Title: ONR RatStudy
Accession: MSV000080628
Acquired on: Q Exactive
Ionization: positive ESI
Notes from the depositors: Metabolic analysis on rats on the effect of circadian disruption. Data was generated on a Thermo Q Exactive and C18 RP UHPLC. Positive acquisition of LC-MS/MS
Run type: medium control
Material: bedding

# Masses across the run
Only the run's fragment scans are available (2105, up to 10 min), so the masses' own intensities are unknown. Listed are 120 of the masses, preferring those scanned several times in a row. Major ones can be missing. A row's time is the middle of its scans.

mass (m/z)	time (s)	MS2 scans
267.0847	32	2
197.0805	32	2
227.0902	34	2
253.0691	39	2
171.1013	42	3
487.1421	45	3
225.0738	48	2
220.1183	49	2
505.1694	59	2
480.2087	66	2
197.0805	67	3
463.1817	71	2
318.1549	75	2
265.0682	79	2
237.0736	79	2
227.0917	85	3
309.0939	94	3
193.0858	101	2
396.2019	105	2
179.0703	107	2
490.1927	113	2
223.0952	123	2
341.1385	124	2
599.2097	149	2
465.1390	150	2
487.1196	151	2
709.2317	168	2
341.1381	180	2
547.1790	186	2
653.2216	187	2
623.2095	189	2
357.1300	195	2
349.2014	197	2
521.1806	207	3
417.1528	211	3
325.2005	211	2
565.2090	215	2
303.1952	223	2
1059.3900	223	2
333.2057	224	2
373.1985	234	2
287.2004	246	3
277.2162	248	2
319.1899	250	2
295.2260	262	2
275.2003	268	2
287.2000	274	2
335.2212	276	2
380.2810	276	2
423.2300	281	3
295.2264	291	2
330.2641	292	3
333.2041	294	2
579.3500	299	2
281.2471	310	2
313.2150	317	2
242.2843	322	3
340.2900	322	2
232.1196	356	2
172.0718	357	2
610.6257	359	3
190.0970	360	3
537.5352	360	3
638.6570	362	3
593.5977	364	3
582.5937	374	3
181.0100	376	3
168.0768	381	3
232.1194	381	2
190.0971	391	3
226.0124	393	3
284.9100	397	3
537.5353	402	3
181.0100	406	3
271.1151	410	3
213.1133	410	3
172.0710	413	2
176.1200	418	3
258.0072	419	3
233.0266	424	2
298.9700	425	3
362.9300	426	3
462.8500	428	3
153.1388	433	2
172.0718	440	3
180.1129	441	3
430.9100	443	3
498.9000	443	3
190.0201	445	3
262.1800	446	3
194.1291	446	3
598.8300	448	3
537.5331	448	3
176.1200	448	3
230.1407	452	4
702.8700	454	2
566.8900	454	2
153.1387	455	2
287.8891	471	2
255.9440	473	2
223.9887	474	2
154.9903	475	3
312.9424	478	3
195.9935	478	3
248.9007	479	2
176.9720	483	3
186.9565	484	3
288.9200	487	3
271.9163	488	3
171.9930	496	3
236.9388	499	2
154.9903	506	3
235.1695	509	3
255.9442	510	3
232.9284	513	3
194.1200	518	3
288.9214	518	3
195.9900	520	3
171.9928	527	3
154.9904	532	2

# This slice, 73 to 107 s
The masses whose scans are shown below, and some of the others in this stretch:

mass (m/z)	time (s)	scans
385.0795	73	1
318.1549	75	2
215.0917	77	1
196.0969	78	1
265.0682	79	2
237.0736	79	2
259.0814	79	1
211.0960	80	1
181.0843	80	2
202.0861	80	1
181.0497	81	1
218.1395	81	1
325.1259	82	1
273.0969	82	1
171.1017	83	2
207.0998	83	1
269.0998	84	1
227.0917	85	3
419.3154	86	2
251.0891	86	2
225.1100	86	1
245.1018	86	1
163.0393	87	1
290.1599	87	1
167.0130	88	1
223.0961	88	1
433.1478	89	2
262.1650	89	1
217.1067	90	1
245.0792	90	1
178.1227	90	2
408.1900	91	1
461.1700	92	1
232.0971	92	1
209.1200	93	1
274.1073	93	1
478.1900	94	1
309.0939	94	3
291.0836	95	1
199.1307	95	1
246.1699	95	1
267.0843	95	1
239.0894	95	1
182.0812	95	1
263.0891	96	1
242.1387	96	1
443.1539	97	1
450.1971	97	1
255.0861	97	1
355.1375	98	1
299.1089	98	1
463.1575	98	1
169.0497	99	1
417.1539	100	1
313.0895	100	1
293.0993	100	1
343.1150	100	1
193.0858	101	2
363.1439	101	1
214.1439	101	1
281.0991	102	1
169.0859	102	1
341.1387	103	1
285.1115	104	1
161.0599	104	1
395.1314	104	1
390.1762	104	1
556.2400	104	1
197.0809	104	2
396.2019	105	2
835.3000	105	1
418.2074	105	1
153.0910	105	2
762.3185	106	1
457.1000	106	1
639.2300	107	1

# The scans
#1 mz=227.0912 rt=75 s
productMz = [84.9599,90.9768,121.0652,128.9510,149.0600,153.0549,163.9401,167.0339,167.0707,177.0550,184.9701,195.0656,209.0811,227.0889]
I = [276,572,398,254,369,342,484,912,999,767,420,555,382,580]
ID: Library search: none. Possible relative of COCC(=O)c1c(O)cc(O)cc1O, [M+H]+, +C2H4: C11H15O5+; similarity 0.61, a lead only. Candidate ion formulas, none certain: C11H15O5+, score 0.87. If right, neutral C11H14O5, [M+H]+. Losses from the precursor: H2O to 209.0811, CH4O to 195.0656, C2H4O2 to 167.0707. Low-mass fragments fit 121.0652 C8H9O+.

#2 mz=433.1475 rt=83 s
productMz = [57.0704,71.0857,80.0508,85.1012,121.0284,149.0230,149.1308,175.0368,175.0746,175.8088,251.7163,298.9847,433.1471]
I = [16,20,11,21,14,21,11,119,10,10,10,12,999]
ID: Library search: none. Candidate ion formulas, none certain: C20H26NaO9+, score 0.34. Low-mass fragments fit 85.1012 C6H13+, 71.0857 C5H11+, 57.0704 C4H9+.

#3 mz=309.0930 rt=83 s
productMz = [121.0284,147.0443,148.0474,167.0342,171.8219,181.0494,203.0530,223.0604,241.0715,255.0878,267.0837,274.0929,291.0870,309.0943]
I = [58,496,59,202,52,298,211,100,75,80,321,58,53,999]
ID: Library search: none. Candidate ion formulas, none certain: C13H18NaO7+, score 0.09. Losses from the precursor: C2H2O to 267.0837.

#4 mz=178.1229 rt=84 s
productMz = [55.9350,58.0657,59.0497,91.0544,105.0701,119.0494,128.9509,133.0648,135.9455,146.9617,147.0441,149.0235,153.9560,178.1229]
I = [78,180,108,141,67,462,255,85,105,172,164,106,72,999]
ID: Tentatively trimethyl(phenacyl)azanium, C[N+](C)(C)CC(=O)c1ccccc1 (C11H16NO, [M]+).

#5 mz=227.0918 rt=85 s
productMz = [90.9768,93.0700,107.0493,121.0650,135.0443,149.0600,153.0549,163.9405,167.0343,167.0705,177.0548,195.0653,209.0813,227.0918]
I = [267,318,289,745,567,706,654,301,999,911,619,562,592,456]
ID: The ion is C11H15O5+. Confidence 1.00.

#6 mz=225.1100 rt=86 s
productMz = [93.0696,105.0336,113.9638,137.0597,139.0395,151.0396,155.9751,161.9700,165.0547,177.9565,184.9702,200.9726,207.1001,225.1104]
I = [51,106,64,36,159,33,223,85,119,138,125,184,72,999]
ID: Best ion formula, uncertain: C10H18NaO4+. This spectrum alone may not be enough to confirm it.

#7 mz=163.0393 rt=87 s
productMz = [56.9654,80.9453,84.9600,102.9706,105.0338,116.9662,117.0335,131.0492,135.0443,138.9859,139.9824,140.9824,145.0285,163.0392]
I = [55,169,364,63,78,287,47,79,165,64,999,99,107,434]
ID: Best ion formula, uncertain: C9H7O3+. Much of the strong signal is not assigned to this ion.

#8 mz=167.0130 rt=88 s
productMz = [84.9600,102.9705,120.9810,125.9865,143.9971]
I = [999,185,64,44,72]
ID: Likely inorganic or metal-containing ion. Confidence 0.80.

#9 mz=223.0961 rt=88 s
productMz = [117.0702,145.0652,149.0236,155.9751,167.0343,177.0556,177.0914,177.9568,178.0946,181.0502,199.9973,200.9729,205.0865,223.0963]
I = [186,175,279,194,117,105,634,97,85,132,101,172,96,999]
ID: Best ion formula, uncertain: C12H15O4+. This scan alone may not settle the call. Confidence 0.88.

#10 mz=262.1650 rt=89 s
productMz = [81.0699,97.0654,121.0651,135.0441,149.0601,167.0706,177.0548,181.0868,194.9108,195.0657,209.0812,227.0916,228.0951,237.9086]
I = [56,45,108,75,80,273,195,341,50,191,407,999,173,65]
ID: Best ion formula, uncertain: C12H24NO5+. This scan alone may not settle the call. Much of the strong signal is not assigned to this ion.

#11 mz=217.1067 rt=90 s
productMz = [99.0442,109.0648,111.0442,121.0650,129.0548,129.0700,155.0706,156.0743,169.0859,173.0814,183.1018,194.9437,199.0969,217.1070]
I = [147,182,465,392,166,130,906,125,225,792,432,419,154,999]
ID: Best ion formula, uncertain: C10H17O5+. Confidence 0.68.

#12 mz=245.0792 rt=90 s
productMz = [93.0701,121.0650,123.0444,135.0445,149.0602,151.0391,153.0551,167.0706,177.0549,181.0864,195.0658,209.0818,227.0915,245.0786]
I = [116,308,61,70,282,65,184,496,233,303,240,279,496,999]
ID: Best ion formula, uncertain: C12H14NaO4+. Another ion of the same compound would help confirm this. Confidence 0.76.

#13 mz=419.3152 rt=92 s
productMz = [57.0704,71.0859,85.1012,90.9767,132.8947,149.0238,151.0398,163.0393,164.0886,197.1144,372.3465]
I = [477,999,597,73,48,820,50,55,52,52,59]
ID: Likely formula C26H42O4 ([M+H]+, ion C26H43O4+). Confidence 0.96. Class: Benzene and substituted derivatives.

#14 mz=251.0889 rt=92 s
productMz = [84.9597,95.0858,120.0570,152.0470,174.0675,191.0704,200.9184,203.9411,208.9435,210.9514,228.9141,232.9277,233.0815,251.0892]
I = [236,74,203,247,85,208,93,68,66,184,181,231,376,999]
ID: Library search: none. Formula: undetermined. Low-mass fragments fit 95.0858 C7H11+.

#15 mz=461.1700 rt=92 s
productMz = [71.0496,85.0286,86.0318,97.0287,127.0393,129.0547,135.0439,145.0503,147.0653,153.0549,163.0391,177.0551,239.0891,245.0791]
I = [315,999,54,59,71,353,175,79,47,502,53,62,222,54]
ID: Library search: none. Formula: undetermined. Low-mass fragments fit 97.0287 C5H5O2+, 85.0286 C4H5O2+, 71.0496 C4H7O+.

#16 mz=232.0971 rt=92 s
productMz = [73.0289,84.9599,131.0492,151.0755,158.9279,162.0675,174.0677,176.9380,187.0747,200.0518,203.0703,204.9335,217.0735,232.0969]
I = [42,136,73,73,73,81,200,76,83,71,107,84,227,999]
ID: Best ion formula, uncertain: C13H14NO3+. Confidence 0.80.

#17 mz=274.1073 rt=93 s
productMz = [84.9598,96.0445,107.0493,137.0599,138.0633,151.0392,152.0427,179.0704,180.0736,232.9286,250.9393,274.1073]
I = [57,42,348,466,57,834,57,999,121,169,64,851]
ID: Best ion formula, uncertain: C15H16NO4+. Confidence 0.65.

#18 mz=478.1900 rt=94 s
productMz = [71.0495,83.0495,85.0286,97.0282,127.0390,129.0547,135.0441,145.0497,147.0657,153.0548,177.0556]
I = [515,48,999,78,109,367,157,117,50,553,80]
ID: Level 3: C20H28O12 | [M+NH4]+ | COC(=O)c1ccccc1OC1OC(CO)C(O)C(O)C1OC1OC(C)C(O)C(O)C1O or isomer

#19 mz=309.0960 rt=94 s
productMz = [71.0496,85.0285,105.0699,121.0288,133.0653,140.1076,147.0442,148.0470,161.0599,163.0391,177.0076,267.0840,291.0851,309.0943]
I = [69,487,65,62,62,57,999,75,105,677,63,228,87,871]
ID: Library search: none. Candidate ion formulas, none certain: C9H18N4O6P+, score 0.16. Losses from the precursor: C6H10O4 to 163.0391, C6H10O5 to 147.0442. Low-mass fragments fit 105.0699 C8H9+, 85.0285 C4H5O2+, 71.0496 C4H7O+.

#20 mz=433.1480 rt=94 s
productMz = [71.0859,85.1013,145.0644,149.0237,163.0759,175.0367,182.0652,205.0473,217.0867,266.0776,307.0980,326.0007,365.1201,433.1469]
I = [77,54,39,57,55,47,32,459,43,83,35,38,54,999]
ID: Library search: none. Formula: undetermined. Low-mass fragments fit 85.1013 C6H13+, 71.0859 C5H11+.

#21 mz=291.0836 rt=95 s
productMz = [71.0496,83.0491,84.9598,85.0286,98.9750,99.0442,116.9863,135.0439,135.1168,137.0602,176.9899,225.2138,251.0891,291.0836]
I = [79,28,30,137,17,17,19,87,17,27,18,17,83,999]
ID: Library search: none. Candidate ion formulas, none certain: C13H16NaO6+, score 0.23; C10H15N2O8+, score 0.10. Low-mass fragments fit 135.1168 C10H15+, 85.0286 C4H5O2+, 71.0496 C4H7O+.

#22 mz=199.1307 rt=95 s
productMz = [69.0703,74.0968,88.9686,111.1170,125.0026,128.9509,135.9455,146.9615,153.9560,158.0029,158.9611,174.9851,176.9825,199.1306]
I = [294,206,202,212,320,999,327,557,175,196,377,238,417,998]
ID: Best ion formula, uncertain: C9H20NaO3+. Another ion of the same compound would help confirm this. Much of the strong signal is not assigned to this ion.

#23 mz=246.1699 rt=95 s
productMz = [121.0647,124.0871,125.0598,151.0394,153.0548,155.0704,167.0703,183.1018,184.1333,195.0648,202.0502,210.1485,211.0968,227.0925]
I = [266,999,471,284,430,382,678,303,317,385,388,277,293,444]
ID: Best ion formula, uncertain: C12H24NO4+.

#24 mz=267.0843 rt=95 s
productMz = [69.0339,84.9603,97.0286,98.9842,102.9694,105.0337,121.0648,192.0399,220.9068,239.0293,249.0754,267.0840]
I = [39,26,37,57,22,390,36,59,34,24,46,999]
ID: Best ion formula, uncertain: C11H16NaO6+. Another ion of the same compound would help confirm this. Confidence 0.89.

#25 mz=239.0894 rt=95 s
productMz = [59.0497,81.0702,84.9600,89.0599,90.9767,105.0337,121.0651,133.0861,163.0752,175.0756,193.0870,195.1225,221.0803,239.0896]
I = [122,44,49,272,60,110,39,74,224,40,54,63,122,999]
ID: Best ion formula, uncertain: C10H16NaO5+. This spectrum alone may not be enough to confirm it. Confidence 0.66.

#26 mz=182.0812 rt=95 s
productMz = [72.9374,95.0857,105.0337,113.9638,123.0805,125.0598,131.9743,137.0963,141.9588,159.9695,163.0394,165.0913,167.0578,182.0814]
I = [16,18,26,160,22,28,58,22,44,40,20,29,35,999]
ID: Best ion formula, uncertain: C9H12NO3+.

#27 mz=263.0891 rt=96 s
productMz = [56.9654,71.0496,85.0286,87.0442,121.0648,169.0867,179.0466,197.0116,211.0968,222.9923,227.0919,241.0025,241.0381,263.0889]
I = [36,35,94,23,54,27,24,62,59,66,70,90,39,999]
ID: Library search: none. Formula: undetermined. Low-mass fragments fit 87.0442 C4H7O2+, 85.0286 C4H5O2+, 71.0496 C4H7O+.

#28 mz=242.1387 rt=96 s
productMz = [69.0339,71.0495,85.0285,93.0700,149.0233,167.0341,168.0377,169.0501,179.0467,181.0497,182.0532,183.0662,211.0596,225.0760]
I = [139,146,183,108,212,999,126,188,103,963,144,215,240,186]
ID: Likely formula C12H16O4 ([M+NH4]+, ion C12H20NO4+). Much of the strong signal is not assigned to this ion.

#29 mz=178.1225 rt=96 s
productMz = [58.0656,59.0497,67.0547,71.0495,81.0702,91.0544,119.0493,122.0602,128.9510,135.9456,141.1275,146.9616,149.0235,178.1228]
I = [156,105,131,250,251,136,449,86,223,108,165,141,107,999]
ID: Likely formula C11H15NO ([M+H]+, ion C11H16NO+). Confidence 0.83.

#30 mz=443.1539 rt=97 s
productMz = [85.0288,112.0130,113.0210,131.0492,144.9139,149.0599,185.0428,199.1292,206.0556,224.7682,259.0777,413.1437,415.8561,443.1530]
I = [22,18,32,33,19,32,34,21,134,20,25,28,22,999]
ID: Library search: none. Formula: undetermined. Losses from the precursor: CH2O to 413.1437. Low-mass fragments fit 85.0288 C4H5O2+.

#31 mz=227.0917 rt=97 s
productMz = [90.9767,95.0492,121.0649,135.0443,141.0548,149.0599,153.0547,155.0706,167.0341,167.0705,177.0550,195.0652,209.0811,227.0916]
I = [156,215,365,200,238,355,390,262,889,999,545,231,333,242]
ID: The ion is C11H15O5+. Confidence 1.00.

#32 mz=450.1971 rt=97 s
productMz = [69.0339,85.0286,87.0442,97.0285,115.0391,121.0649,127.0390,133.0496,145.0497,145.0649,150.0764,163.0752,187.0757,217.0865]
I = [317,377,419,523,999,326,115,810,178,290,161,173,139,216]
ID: [M+NH4]+ of C19H28O11: osmanthuside H, OCC1(O)COC(OCC2OC(OCCc3ccc(O)cc3)C(O)C(O)C2O)C1O, or an isomer much like it. Confidence 0.92. Class: Phenols.

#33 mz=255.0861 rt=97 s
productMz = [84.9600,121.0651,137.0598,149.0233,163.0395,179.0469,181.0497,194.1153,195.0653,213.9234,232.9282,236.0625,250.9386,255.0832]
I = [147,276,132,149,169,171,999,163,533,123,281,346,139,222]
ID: Likely formula C12H14O6 ([M+H]+, ion C12H15O6+). Confidence 0.94.

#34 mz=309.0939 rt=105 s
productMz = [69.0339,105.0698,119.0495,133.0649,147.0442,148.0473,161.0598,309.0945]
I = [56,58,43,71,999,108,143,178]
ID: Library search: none. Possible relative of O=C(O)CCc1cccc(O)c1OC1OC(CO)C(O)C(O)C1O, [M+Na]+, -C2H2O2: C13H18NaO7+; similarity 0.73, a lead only. Formula: undetermined. Low-mass fragments fit 105.0698 C8H9+, 69.0339 C4H5O+.

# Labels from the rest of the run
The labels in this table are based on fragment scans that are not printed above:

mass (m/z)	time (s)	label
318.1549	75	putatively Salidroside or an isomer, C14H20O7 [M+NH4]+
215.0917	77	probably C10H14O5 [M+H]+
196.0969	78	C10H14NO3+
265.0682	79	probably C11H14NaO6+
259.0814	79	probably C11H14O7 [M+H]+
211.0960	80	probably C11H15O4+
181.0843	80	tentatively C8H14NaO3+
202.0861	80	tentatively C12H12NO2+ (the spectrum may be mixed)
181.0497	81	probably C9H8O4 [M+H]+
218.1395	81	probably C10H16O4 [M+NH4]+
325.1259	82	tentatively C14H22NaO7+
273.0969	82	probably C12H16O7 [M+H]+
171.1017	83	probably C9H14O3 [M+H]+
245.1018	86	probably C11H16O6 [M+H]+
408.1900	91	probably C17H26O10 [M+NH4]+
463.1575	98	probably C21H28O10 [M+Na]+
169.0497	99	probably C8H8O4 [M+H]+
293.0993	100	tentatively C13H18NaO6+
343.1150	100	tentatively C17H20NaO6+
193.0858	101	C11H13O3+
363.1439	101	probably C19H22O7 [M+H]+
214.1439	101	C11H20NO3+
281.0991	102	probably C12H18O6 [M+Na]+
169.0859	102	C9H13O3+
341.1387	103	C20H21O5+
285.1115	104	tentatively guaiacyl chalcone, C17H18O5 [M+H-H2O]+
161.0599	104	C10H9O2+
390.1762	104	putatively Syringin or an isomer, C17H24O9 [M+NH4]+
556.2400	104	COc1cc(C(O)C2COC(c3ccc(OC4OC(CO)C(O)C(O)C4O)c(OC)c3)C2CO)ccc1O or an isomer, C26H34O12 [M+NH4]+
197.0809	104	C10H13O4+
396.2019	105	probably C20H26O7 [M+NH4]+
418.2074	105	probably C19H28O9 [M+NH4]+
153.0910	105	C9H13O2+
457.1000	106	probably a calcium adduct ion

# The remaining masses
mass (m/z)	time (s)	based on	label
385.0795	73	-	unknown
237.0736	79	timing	probably [M+Na]+ of the molecule that gives 215.0917 (C10H14O5)
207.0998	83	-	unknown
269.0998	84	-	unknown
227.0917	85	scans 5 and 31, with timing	probably [M+H-H2O]+ of the molecule that gives 245.1018 (C11H16O6)
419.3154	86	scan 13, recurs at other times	probably C26H42O4 [M+H]+ (perhaps background, or a peak's tail)
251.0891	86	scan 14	unknown
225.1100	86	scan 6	tentatively C10H18NaO4+
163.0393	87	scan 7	tentatively C9H7O3+ (the spectrum may be mixed)
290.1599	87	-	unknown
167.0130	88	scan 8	probably an inorganic or metal-containing ion
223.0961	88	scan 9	tentatively C12H15O4+
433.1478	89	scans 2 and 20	unknown
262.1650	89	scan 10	tentatively C12H24NO5+ (the spectrum may be mixed)
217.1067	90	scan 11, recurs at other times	tentatively C10H17O5+ (perhaps background, or a peak's tail)
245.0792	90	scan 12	tentatively C12H14NaO4+
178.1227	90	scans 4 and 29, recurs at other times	tentatively trimethyl(phenacyl)azanium, C11H16NO [M]+ (perhaps background, or a peak's tail)
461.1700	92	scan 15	unknown
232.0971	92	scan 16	tentatively C13H14NO3+
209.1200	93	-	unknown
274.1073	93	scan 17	tentatively C15H16NO4+
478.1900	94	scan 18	tentatively COC(=O)c1ccccc1OC1OC(CO)C(O)C(O)C1OC1OC(C)C(O)C(O)C1O or an isomer, C20H28O12 [M+NH4]+
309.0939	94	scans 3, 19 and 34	unknown
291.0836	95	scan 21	unknown
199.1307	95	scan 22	tentatively C9H20NaO3+ (the spectrum may be mixed)
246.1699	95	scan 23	tentatively C12H24NO4+
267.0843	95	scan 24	tentatively C11H16NaO6+
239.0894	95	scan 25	tentatively C10H16NaO5+
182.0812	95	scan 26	tentatively C9H12NO3+
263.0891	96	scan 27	unknown
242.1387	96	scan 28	probably C12H16O4 [M+NH4]+ (the spectrum may be mixed)
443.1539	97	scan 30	unknown
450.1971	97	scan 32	osmanthuside H or an isomer, C19H28O11 [M+NH4]+
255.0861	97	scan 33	probably C12H14O6 [M+H]+
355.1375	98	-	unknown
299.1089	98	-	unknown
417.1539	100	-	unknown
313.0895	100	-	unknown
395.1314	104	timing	probably [M+Na]+ of the molecule that gives 390.1762 (putatively Syringin or an isomer)
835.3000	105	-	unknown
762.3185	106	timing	probably [2M+NH4]+ of the molecule that gives 390.1762 (putatively Syringin or an isomer)
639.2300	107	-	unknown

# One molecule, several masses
- At 77 s, 2 masses probably come from one molecule, C10H14O5: 215.0917 [M+H]+ and 237.0736 [M+Na]+.
- At 86 s, 2 masses probably come from one molecule, C11H16O6: 245.1018 [M+H]+ and 227.0917 [M+H-H2O]+.
- At 104 s, 3 masses probably come from one molecule, putatively Syringin or an isomer (C17H24O9): 390.1762 [M+NH4]+, 395.1314 [M+Na]+ and 762.3185 [2M+NH4]+.